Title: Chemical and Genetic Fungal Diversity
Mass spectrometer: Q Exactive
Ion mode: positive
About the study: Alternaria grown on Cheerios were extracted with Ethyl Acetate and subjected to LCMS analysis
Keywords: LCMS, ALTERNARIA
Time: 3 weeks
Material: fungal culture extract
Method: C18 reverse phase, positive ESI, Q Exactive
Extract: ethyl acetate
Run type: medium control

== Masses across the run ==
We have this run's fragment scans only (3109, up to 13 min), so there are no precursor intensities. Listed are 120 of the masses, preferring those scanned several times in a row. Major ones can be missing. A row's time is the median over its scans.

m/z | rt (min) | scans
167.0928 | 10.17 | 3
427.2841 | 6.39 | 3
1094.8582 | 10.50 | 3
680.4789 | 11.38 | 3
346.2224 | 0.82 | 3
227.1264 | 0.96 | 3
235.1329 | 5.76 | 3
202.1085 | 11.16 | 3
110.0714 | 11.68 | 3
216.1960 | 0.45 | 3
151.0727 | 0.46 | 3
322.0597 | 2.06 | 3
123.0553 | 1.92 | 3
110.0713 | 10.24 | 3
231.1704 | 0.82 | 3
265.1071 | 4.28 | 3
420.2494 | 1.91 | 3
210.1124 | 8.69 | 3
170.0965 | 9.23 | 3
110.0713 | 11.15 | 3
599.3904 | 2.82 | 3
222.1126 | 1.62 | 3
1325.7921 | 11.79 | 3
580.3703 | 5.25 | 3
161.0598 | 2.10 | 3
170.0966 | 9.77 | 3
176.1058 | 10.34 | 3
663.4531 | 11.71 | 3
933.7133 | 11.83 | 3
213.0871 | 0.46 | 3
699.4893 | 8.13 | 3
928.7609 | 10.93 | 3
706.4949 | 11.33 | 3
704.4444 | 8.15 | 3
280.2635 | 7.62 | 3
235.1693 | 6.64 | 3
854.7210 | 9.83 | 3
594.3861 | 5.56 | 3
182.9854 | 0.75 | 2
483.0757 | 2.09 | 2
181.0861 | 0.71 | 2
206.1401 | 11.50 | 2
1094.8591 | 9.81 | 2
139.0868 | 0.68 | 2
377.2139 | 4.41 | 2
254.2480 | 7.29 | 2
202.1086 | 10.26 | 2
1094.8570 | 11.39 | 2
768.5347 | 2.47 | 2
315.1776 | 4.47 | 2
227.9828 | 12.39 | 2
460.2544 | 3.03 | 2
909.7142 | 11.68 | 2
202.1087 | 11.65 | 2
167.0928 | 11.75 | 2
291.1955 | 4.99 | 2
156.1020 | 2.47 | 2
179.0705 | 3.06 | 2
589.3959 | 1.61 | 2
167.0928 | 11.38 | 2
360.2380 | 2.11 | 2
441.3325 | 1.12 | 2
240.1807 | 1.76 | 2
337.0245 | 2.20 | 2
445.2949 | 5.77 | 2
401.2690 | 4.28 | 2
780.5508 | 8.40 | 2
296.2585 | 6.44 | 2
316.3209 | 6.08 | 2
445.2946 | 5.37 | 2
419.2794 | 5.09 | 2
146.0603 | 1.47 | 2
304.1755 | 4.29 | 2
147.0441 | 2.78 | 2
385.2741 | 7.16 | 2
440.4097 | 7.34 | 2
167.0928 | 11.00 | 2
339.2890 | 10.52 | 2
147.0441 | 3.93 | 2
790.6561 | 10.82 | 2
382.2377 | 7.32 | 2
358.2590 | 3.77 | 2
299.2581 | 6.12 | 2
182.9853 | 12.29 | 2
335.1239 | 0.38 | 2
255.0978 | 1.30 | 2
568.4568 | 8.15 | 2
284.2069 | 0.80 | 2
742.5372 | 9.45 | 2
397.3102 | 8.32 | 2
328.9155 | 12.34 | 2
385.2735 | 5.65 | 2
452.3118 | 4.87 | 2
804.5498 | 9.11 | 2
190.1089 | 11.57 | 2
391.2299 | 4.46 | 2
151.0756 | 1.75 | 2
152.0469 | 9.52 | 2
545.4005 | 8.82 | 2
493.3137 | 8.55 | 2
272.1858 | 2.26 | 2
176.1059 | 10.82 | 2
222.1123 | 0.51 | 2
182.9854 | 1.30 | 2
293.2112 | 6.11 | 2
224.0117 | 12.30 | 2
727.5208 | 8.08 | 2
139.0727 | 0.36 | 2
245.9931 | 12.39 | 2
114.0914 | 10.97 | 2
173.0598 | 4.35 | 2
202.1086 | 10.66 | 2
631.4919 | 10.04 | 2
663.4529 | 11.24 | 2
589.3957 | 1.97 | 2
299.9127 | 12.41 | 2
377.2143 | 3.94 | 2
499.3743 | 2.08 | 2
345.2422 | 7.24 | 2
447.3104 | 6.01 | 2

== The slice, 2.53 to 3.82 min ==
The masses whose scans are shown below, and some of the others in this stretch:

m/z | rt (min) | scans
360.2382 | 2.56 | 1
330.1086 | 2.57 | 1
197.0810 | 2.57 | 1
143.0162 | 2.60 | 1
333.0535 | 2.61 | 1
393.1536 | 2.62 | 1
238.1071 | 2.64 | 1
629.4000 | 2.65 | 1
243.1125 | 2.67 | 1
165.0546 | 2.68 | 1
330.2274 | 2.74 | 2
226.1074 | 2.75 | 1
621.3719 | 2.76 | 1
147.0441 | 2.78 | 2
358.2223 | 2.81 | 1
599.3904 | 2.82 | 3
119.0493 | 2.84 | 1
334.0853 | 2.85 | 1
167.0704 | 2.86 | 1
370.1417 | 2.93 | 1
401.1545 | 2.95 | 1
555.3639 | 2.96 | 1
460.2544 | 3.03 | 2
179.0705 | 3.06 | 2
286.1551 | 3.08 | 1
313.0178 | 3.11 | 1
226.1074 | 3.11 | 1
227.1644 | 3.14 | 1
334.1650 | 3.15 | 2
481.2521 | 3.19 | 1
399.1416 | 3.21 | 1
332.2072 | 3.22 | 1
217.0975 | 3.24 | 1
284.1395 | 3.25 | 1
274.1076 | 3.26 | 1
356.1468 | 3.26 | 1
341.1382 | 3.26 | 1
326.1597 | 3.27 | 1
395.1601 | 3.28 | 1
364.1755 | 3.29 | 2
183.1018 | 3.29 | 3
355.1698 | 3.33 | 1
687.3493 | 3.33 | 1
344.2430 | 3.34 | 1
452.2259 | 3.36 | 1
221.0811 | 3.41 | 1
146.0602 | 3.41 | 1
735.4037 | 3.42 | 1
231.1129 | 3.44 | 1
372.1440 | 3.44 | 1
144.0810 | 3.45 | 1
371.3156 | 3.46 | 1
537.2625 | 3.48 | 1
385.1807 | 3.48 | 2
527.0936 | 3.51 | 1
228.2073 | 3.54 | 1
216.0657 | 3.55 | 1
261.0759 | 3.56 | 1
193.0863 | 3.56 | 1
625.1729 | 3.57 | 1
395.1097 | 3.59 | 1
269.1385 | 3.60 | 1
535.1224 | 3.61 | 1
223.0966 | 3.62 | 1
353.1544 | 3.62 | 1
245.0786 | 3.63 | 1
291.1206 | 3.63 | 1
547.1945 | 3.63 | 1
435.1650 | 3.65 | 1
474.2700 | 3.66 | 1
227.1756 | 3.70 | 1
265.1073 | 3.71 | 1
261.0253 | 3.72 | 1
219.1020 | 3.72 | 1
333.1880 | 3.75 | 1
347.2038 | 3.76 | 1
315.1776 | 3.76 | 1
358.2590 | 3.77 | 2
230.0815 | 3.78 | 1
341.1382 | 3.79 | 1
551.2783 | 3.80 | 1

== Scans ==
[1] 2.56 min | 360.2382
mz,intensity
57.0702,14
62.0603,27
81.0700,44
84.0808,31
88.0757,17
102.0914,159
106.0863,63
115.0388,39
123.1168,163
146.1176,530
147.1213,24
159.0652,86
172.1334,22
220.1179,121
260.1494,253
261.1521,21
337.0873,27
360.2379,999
C18H34NO6+; most likely C18H33NO6 as [M+H]+. No structure assigned. (p = 0.99). Class: Fatty Acyls.
Structure candidates for C18H33NO6 [M+H]+, most likely first:
0.13 COC(=O)CCC(=O)OCCOCCN1C(C)(C)CC(O)CC1(C)C (in silico)
0.07 COC(=O)CCC(=O)OC1CC(C)(C)N(OCC(C)(C)O)C(C)(C)C1
0.80 something else
Fragment ions:
360.2379 precursor
260.1494 C12H22NO5+
220.1179 C9H18NO5+
172.1334 C9H18NO2+
159.0652 C7H11O4+
146.1176 C7H16NO2+
123.1168 C9H15+
115.0388 C5H7O3+
106.0863 C4H12NO2+
102.0914 C5H12NO+
84.0808 C5H10N+
81.0700 C6H9+
62.0603 C2H8NO+

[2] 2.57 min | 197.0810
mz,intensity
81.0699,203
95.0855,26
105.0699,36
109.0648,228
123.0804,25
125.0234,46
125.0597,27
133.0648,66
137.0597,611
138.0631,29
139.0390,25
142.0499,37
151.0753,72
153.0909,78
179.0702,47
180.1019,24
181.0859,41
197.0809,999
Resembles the [M+H]+ spectrum of Terrein (CCCC1CC(=O)C(=O)C1=O, m/z 155.0703); the precursor differs by +C2H2O. That gives C10H12O4 ([M+H]+). Treat the relationship as a lead only.
Fragment ions:
197.0809 precursor
179.0702 C10H11O3+ (H2O lost)
151.0753 C9H11O2+ (CH2O2 lost)
137.0597 C8H9O2+ (C2H4O2 lost)
133.0648 C9H9O+ (CH2O2 + H2O lost)
123.0804 C8H11O+ (C2H2O3 lost)
109.0648 C7H9O+ (C3H4O3 lost)
81.0699 C6H9+

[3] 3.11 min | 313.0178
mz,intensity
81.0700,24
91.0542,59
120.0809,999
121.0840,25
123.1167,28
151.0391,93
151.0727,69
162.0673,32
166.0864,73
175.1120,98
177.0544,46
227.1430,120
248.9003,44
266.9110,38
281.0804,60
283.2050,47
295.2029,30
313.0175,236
By mass alone: 91.0542 C7H7+. No formula scored well. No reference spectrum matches.

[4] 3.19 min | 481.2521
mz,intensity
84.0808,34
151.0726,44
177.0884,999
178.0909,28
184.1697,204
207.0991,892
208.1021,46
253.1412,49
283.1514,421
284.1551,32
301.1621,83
Ion formula probably C22H38N2NaO8+. This ion alone may not settle the call. (p = 0.75).
Fragment ions:
301.1621 C13H26NaO6+
283.1514 C13H24NaO5+
253.1412 C12H22NaO4+
207.0991 C10H16NaO3+
184.1697 C11H22NO+
177.0884 C9H14NaO2+
151.0726 C7H12NaO2+

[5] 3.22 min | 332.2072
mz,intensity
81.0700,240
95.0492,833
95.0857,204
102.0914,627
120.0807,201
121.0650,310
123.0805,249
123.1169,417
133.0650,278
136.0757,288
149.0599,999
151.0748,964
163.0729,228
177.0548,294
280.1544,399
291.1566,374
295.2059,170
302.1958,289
Mass differences fit CH2O to 302.1958. By mass alone: 123.1169 C9H15+, 123.0805 C8H11O+, 121.0650 C8H9O+, 120.0807 C8H10N+, 102.0914 C5H12NO+, 95.0857 C7H11+, 95.0492 C6H7O+, 81.0700 C6H9+. Commonly read as 120.0807 (phenylalanine immonium), though other structures fit. No formula scored well. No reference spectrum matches.

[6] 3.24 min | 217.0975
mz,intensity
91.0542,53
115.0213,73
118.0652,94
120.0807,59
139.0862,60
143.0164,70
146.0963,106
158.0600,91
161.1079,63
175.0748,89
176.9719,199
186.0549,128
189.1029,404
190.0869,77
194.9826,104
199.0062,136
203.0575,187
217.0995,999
Mass differences fit HCN to 190.0869, CO to 189.1029, CH5N to 186.0549. By mass alone: 161.1079 C10H13N2+, 146.0963 C10H12N+, 139.0862 C7H11N2O+, 120.0807 C8H10N+, 118.0652 C8H8N+, 91.0542 C7H7+. No formula scored well. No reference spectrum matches.

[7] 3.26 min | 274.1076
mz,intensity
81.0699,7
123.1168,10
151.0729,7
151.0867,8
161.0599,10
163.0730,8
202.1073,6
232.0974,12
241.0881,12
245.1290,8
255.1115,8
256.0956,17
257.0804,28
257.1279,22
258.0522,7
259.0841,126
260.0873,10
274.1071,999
Ion formula probably C15H16NO4+. (p = 0.65).
Fragment ions:
274.1071 precursor
259.0841 C14H13NO4+•
257.0804 C15H13O4+ (NH3 lost)
232.0974 C13H14NO3+ (C2H2O lost)
161.0599 C10H9O2+
81.0699 C6H9+

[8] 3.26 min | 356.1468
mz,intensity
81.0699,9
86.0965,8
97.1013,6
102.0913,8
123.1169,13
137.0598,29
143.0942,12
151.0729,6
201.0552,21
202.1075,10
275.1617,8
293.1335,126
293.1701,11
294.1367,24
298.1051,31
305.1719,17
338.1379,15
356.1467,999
Composition C18H23NNaO5+; not identified further. This ion alone may not settle the call.

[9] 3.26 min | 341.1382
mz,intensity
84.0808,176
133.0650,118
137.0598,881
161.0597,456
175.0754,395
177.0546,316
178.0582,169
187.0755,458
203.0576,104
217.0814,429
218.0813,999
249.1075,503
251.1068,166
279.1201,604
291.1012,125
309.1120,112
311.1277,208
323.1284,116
Mass differences fit H2O to 323.1284, CH2O to 311.1277, CH4O to 309.1120. By mass alone: 137.0598 C8H9O2+, 84.0808 C5H10N+. Commonly read as 84.0808 (lysine or pipecolate immonium), though other structures fit. No formula scored well. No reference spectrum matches.

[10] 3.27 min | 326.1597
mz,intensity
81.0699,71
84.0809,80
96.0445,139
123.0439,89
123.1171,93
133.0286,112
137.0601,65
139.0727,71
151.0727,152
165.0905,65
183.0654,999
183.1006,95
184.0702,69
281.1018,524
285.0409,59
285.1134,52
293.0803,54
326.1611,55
Ion formula probably C16H24NO6+. (p = 0.53).
Fragment ions:
326.1611 precursor
281.1018 C14H17O6+ (C2H7N lost)
183.0654 C9H11O4+
165.0905 C10H13O2+
137.0601 C8H9O2+
133.0286 C8H5O2+
123.1171 C9H15+
123.0439 C7H7O2+
96.0445 C5H6NO+
84.0809 C5H10N+
81.0699 C6H9+

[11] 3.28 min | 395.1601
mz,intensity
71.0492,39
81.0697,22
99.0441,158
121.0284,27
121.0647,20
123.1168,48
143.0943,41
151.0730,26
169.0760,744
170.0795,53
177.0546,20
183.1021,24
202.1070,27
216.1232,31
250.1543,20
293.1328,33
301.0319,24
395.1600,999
By mass alone: 123.1168 C9H15+, 99.0441 C5H7O2+, 71.0492 C4H7O+. No formula scored well. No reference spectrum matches.

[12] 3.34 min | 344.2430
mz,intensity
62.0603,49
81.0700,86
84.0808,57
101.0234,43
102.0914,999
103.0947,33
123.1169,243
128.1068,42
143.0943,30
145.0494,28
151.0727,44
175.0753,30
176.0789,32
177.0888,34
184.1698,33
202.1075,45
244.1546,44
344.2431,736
C18H34NO5+; most likely C18H33NO5 as [M+H]+. No structure assigned. (p = 0.95). Class: Fatty Acyls.
Structure candidates for C18H33NO5 [M+H]+, most likely first:
0.07 CCCOC(=O)CCC(=O)OC1CC(C)(C)N(CCO)C(C)(C)C1 (in silico)
0.04 CC(C)OC(=O)CCC(=O)OC1CC(C)(C)N(CCO)C(C)(C)C1 (in silico)
0.89 something else
Fragment ions:
344.2431 precursor
244.1546 C12H22NO4+
202.1075 C9H16NO4+
128.1068 C7H14NO+
123.1169 C9H15+
102.0914 C5H12NO+
101.0234 C4H5O3+
84.0808 C5H10N+
81.0700 C6H9+
62.0603 C2H8NO+

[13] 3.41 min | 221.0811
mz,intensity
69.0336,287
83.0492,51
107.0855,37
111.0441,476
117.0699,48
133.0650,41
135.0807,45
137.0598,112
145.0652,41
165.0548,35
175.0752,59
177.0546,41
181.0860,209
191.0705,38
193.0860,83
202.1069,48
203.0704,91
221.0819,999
Composition C12H13O4+; not identified further. (p = 1.00).
Fragment ions:
221.0819 precursor
203.0704 C12H11O3+ (H2O lost)
193.0860 C11H13O3+ (CO lost)
191.0705 C11H11O3+ (CH2O lost)
177.0546 C10H9O3+ (C2H4O lost)
175.0752 C11H11O2+ (CH2O2 lost)
165.0548 C9H9O3+ (C3H4O lost)
145.0652 C10H9O+ (C2H4O3 lost)
137.0598 C8H9O2+ (C4H4O2 lost)
135.0807 C9H11O+ (C3H2O3 lost)
133.0650 C9H9O+ (C3H4O3 lost)
117.0699 C9H9+
111.0441 C6H7O2+
107.0855 C8H11+
83.0492 C5H7O+
69.0336 C4H5O+

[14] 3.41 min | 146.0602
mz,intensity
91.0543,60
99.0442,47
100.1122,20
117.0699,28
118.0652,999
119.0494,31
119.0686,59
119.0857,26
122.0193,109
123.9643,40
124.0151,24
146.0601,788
Composition C9H8NO+; not identified further. (p = 1.00). Class: Indoles and derivatives.
Fragment ions:
146.0601 precursor
118.0652 C8H8N+ (CO lost)
91.0543 C7H7+ (C2HNO lost)

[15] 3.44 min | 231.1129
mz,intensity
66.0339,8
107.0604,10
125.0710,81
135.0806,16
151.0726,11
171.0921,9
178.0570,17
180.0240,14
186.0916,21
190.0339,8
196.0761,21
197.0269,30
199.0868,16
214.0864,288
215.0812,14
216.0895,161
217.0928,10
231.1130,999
C13H15N2O2+; most likely C13H14N2O2 as [M+H]+. No structure assigned. (p = 0.96). Class: Organooxygen compounds.
Fragment ions:
231.1130 precursor
216.0895 C12H12N2O2+•
215.0812 C12H11N2O2+ (CH4 lost)
214.0864 C13H12NO2+ (NH3 lost)
199.0868 C12H11N2O+ (CH4O lost)
196.0761 C13H10NO+ (H2O + NH3 lost)
186.0916 C12H12NO+ (CH3NO lost)
135.0806 C9H11O+ (C4H4N2O lost)
125.0710 C6H9N2O+

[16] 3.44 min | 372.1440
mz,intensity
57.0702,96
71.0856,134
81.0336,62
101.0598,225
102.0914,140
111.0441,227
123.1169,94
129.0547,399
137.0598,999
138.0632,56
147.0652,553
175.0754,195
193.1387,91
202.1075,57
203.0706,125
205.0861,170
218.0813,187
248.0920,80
Precursor ion composition C20H22NO6+; no structure assigned.
Fragment ions:
248.0920 C13H14NO4+
218.0813 C12H12NO3+
205.0861 C12H13O3+
203.0706 C12H11O3+
202.1075 C9H16NO4+
175.0754 C11H11O2+
147.0652 C6H11O4+
137.0598 C8H9O2+
129.0547 C6H9O3+
123.1169 C9H15+
111.0441 C6H7O2+
102.0914 C5H12NO+
101.0598 C5H9O2+
81.0336 C5H5O+
71.0856 C5H11+
57.0702 C4H9+

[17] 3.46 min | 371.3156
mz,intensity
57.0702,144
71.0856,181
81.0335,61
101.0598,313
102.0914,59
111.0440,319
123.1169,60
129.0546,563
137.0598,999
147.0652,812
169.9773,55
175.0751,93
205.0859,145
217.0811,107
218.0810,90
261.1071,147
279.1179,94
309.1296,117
Composition C22H43O4+; not identified further. (p = 0.98).
Fragment ions:
147.0652 C6H11O4+
137.0598 C8H9O2+
129.0546 C6H9O3+
123.1169 C9H15+
111.0440 C6H7O2+
101.0598 C5H9O2+
81.0335 C5H5O+
71.0856 C5H11+
57.0702 C4H9+

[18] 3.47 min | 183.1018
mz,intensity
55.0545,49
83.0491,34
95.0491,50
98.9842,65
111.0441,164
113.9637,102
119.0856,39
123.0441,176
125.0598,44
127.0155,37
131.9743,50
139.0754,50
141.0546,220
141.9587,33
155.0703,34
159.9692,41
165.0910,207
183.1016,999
Composition C10H15O3+; not identified further. (p = 1.00).
Fragment ions:
183.1016 precursor
165.0910 C10H13O2+ (H2O lost)
155.0703 C8H11O3+ (C2H4 lost)
141.0546 C7H9O3+ (C3H6 lost)
139.0754 C8H11O2+ (C2H4O lost)
125.0598 C7H9O2+ (C3H6O lost)
123.0441 C7H7O2+ (C3H8O lost)
119.0856 C9H11+ (CH2O2 + H2O lost)
111.0441 C6H7O2+ (C4H8O lost)
95.0491 C6H7O+ (C4H8O2 lost)
83.0491 C5H7O+
55.0545 C4H7+

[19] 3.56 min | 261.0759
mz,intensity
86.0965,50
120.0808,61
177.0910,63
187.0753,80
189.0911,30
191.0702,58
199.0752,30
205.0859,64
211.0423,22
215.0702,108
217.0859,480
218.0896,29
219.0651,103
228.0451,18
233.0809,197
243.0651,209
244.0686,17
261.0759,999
Formula only (level 4): C14H12O5, [M+H]+.
Fragment ions:
261.0759 precursor
243.0651 C14H11O4+ (H2O lost)
233.0809 C13H13O4+ (CO lost)
219.0651 C12H11O4+ (C2H2O lost)
217.0859 C13H13O3+ (CO2 lost)
215.0702 C13H11O3+ (CH2O2 lost)
205.0859 C12H13O3+ (C2O2 lost)
199.0752 C13H11O2+ (CH2O3 lost)
191.0702 C11H11O3+ (C3H2O2 lost)
189.0911 C12H13O2+ (C2O3 lost)
187.0753 C12H11O2+ (C2H2O3 lost)
177.0910 C11H13O2+ (C3O3 lost)

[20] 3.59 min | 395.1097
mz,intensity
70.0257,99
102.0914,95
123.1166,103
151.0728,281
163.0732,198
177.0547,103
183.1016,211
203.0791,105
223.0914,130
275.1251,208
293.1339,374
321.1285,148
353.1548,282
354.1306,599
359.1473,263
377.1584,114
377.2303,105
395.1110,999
By mass alone: 123.1166 C9H15+, 102.0914 C5H12NO+. No formula scored well. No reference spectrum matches.

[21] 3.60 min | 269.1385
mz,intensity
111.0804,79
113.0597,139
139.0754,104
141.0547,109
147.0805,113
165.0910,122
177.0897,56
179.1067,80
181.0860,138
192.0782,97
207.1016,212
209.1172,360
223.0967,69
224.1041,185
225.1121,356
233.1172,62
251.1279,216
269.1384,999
Composition C14H21O5+; not identified further. (p = 1.00).
Fragment ions:
269.1384 precursor
251.1279 C14H19O4+ (H2O lost)
233.1172 C14H17O3+ (2 H2O lost)
225.1121 C12H17O4+ (C2H4O lost)
224.1041 C12H16O4+•
223.0967 C12H15O4+ (C2H6O lost)
209.1172 C12H17O3+ (C2H4O2 lost)
207.1016 C12H15O3+ (C2H6O2 lost)
192.0782 C11H12O3+•
181.0860 C10H13O3+ (C4H8O2 lost)
179.1067 C11H15O2+ (C3H6O3 lost)
165.0910 C10H13O2+
147.0805 C10H11O+
141.0547 C7H9O3+
139.0754 C8H11O2+
113.0597 C6H9O2+
111.0804 C7H11O+

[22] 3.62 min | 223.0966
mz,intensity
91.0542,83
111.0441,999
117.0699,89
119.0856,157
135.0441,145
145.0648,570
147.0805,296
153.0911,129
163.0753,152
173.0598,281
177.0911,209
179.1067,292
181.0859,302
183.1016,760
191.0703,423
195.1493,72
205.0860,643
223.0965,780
Composition C12H15O4+; not identified further. (p = 1.00).
Fragment ions:
223.0965 precursor
205.0860 C12H13O3+ (H2O lost)
191.0703 C11H11O3+ (CH4O lost)
181.0859 C10H13O3+ (C2H2O lost)
179.1067 C11H15O2+ (CO2 lost)
177.0911 C11H13O2+ (CH2O2 lost)
173.0598 C11H9O2+
163.0753 C10H11O2+ (C2H4O2 lost)
153.0911 C9H13O2+ (C3H2O2 lost)
147.0805 C10H11O+ (C2H4O3 lost)
145.0648 C10H9O+ (C2H6O3 lost)
135.0441 C8H7O2+ (C4H8O2 lost)
119.0856 C9H11+
117.0699 C9H9+
111.0441 C6H7O2+
91.0542 C7H7+

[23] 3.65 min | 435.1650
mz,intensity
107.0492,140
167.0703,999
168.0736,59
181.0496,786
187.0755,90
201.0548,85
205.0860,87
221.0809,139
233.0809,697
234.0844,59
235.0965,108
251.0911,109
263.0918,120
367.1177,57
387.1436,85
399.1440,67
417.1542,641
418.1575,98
C22H27O9+; most likely C22H26O9 as [M+H]+. No structure assigned. (p = 1.00). Class: Furanoid lignans.
Structure candidates for C22H26O9 [M+H]+, most likely first:
0.45 Ciwujiatone, COc1cc(C(=O)C2COC(c3cc(OC)c(O)c(OC)c3)C2CO)cc(OC)c1O
0.03 COc1cc(C2OCC3C2COC3(O)c2cc(OC)c(O)c(OC)c2)cc(OC)c1O (in silico)
0.52 something else
Fragment ions:
417.1542 C22H25O8+ (H2O lost)
399.1440 C22H23O7+ (2 H2O lost)
387.1436 C21H23O7+ (CH4O2 lost)
367.1177 C21H19O6+
263.0918 C14H15O5+
251.0911 C13H15O5+
235.0965 C13H15O4+
233.0809 C13H13O4+
221.0809 C12H13O4+
205.0860 C12H13O3+
201.0548 C12H9O3+
187.0755 C12H11O2+
181.0496 C9H9O4+
167.0703 C9H11O3+
107.0492 C7H7O+

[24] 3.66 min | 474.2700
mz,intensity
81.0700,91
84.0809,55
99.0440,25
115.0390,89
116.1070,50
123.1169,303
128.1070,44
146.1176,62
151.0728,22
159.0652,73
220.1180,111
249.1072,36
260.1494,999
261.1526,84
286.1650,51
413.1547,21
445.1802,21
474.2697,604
C23H40NO9+; most likely C23H39NO9 as [M+H]+. No structure assigned. (p = 0.93). Class: Carboxylic acids and derivatives.
Structure candidates for C23H39NO9 [M+H]+, most likely first:
0.22 COC(=O)CCC(=O)OCCOCCN1C(C)(C)CC(OC(=O)CCC(=O)OC)CC1(C)C (in silico)
0.78 something else
Fragment ions:
474.2697 precursor
286.1650 C14H24NO5+
260.1494 C12H22NO5+
220.1180 C9H18NO5+
159.0652 C7H11O4+
146.1176 C7H16NO2+
128.1070 C7H14NO+
123.1169 C9H15+
116.1070 C6H14NO+
115.0390 C5H7O3+
84.0809 C5H10N+
81.0700 C6H9+

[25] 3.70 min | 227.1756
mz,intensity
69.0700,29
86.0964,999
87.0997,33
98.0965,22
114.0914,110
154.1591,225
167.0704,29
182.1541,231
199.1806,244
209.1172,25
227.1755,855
Composition C12H23N2O2+; not identified further. (p = 1.00). Class: Carboxylic acids and derivatives.
Fragment ions:
227.1755 precursor
199.1806 C11H23N2O+ (CO lost)
182.1541 C11H20NO+ (CH3NO lost)
154.1591 C10H20N+ (C2H3NO2 lost)
114.0914 C6H12NO+
86.0964 C5H12N+

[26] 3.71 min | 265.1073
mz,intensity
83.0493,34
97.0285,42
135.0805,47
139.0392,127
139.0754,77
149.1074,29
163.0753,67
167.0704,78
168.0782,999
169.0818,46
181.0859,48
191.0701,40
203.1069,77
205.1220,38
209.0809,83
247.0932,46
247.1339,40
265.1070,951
Composition C14H17O5+; not identified further. (p = 0.98).
Fragment ions:
265.1070 precursor
209.0809 C11H13O4+ (C3H4O lost)
203.1069 C13H15O2+ (CH2O3 lost)
191.0701 C11H11O3+ (C3H6O2 lost)
181.0859 C10H13O3+ (C4H4O2 lost)
168.0782 C9H12O3+•
167.0704 C9H11O3+ (C5H6O2 lost)
163.0753 C10H11O2+
139.0754 C8H11O2+
139.0392 C7H7O3+
135.0805 C9H11O+
97.0285 C5H5O2+

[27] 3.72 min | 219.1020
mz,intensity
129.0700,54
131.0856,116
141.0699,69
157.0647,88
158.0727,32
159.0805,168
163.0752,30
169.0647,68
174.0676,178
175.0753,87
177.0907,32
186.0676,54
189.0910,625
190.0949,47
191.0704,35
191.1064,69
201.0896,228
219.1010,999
Composition C13H15O3+; not identified further. (p = 1.00).
Fragment ions:
219.1010 precursor
191.1064 C12H15O2+ (CO lost)
191.0704 C11H11O3+ (C2H4 lost)
189.0910 C12H13O2+ (CH2O lost)
177.0907 C11H13O2+ (C2H2O lost)
175.0753 C11H11O2+ (C2H4O lost)
174.0676 C11H10O2+•
169.0647 C12H9O+
163.0752 C10H11O2+ (C3H4O lost)
159.0805 C11H11O+ (C2H4O2 lost)
157.0647 C11H9O+ (C2H6O2 lost)
141.0699 C11H9+ (C2H6O3 lost)
131.0856 C10H11+ (C3H4O3 lost)
129.0700 C10H9+ (C3H6O3 lost)

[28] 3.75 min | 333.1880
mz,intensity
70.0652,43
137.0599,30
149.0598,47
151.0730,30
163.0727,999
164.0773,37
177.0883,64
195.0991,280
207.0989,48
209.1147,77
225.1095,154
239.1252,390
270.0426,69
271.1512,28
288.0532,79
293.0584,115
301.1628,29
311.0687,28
C12H25N6O5+; most likely C12H24N6O5 as [M+H]+. No structure assigned. (p = 0.94).
Structure candidates for C12H24N6O5 [M+H]+, most likely first:
0.47 COCN(COC)c1nc(NCO)nc(N(COC)COC)n1
0.30 COCNc1nc(N(CO)COC)nc(N(COC)COC)n1
0.23 something else
Fragment ions:
239.1252 C9H15N6O2+
177.0883 C7H9N6+
163.0727 C6H7N6+
70.0652 C4H8N+

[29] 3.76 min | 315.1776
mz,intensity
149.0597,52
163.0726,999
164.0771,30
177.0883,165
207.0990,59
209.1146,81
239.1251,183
Comes out with scan 28, and the two masses fit one molecule, C12H24N6O5, as [M+H]+ there and [M+H-H2O]+ here. The ion is then C12H23N6O4+.
Fragment ions:
239.1251 C9H15N6O2+ (C3H8O2 lost)
209.1146 C8H13N6O+
163.0726 C6H7N6+

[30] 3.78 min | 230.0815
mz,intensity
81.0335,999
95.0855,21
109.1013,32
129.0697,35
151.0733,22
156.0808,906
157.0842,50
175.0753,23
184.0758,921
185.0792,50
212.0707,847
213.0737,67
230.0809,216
Formula only (level 4): C13H11NO3, [M+H]+.
Fragment ions:
230.0809 precursor
212.0707 C13H10NO2+ (H2O lost)
184.0758 C12H10NO+ (CH2O2 lost)
156.0808 C11H10N+ (C2H2O3 lost)
81.0335 C5H5O+

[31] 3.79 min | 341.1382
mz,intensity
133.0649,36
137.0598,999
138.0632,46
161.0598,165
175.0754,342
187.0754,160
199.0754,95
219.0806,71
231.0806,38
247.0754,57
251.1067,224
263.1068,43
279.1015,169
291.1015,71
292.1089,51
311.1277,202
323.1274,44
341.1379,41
Composition C20H21O5+; not identified further. (p = 1.00).
Fragment ions:
341.1379 precursor
323.1274 C20H19O4+ (H2O lost)
311.1277 C19H19O4+ (CH2O lost)
291.1015 C19H15O3+
279.1015 C18H15O3+ (C2H6O2 lost)
263.1068 C18H15O2+ (C2H6O3 lost)
251.1067 C17H15O2+ (C3H6O3 lost)
247.0754 C17H11O2+
219.0806 C16H11O+
199.0754 C13H11O2+
187.0754 C12H11O2+
175.0754 C11H11O2+
161.0598 C10H9O2+
137.0598 C8H9O2+

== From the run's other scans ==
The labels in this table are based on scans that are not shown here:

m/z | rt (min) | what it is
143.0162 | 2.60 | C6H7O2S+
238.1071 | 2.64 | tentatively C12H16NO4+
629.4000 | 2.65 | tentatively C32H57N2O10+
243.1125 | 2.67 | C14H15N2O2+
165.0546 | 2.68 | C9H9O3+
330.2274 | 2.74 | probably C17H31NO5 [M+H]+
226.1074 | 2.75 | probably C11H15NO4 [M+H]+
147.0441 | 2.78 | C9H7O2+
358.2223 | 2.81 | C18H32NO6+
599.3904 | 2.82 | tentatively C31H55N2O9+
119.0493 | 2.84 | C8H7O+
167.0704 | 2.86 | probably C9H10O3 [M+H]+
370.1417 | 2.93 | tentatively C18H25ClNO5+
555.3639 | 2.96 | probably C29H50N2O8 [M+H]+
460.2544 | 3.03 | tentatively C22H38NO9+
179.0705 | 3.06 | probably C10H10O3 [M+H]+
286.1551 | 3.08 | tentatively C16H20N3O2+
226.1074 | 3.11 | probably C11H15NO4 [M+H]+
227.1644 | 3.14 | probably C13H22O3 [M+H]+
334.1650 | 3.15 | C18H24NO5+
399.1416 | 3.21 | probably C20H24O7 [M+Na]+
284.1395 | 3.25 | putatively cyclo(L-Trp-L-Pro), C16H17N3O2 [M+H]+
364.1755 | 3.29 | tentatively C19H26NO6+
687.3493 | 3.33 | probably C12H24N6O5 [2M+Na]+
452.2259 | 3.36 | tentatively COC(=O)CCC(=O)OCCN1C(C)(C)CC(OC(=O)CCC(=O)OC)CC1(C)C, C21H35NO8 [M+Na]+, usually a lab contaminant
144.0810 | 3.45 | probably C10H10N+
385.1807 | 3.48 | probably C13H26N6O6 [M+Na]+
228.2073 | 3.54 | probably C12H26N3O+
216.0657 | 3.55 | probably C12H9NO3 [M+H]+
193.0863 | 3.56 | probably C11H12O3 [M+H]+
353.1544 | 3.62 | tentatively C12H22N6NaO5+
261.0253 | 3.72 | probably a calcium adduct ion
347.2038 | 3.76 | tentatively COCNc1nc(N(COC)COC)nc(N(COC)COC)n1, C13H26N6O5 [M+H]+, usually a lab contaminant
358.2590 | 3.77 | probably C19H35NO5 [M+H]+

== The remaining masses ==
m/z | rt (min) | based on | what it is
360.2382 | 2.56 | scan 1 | probably C18H33NO6 [M+H]+
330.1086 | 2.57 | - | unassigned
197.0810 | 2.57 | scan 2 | probably C10H12O4 [M+H]+
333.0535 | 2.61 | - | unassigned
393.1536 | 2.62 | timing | probably [2M+H]+ of the molecule that gives 197.0810 (C10H12O4)
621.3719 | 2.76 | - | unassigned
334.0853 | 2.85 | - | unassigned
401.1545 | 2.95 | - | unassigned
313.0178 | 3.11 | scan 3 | unassigned
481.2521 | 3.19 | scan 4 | tentatively C22H38N2NaO8+
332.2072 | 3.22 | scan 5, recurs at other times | unassigned (perhaps background, or a peak's tail)
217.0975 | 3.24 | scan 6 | unassigned
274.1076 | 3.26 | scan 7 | tentatively C15H16NO4+
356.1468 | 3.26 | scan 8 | probably C18H23NNaO5+
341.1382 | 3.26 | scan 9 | unassigned
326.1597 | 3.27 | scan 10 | tentatively C16H24NO6+
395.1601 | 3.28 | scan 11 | unassigned
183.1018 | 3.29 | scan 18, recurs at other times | C10H15O3+ (perhaps background, or a peak's tail)
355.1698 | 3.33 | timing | probably [M+Na]+ of the molecule that gives 687.3493 (C12H24N6O5)
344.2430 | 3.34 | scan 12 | probably C18H33NO5 [M+H]+
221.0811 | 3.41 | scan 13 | C12H13O4+
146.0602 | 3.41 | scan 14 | C9H8NO+
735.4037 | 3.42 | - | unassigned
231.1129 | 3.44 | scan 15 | probably C13H14N2O2 [M+H]+
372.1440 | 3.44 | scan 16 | C20H22NO6+
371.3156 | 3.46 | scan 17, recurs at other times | C22H43O4+ (perhaps background, or a peak's tail)
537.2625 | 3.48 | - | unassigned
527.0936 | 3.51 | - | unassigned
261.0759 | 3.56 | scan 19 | probably C14H12O5 [M+H]+
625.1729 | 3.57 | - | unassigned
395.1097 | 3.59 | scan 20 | unassigned
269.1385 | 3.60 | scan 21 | C14H21O5+
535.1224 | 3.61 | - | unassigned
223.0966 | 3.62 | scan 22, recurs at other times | C12H15O4+ (perhaps background, or a peak's tail)
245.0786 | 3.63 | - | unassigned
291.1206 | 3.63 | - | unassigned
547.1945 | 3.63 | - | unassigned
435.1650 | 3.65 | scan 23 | probably C22H26O9 [M+H]+
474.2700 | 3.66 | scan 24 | probably C23H39NO9 [M+H]+
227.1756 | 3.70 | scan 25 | C12H23N2O2+
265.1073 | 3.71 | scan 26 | C14H17O5+
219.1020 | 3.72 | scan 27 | C13H15O3+
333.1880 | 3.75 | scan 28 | probably C12H24N6O5 [M+H]+
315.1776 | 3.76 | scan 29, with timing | probably [M+H-H2O]+ of the molecule that gives 333.1880 (C12H24N6O5)
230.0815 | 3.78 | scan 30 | probably C13H11NO3 [M+H]+
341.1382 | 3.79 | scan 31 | C20H21O5+
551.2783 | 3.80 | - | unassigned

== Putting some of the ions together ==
- At 2.57 min, 2 masses probably come from one molecule, C10H12O4: 197.0810 [M+H]+ and 393.1536 [2M+H]+.
- At 3.33 min, 2 masses probably come from one molecule, C12H24N6O5: 687.3493 [2M+Na]+ and 355.1698 [M+Na]+.
- At 3.75 min, 2 masses probably come from one molecule, C12H24N6O5: 333.1880 [M+H]+ and 315.1776 [M+H-H2O]+.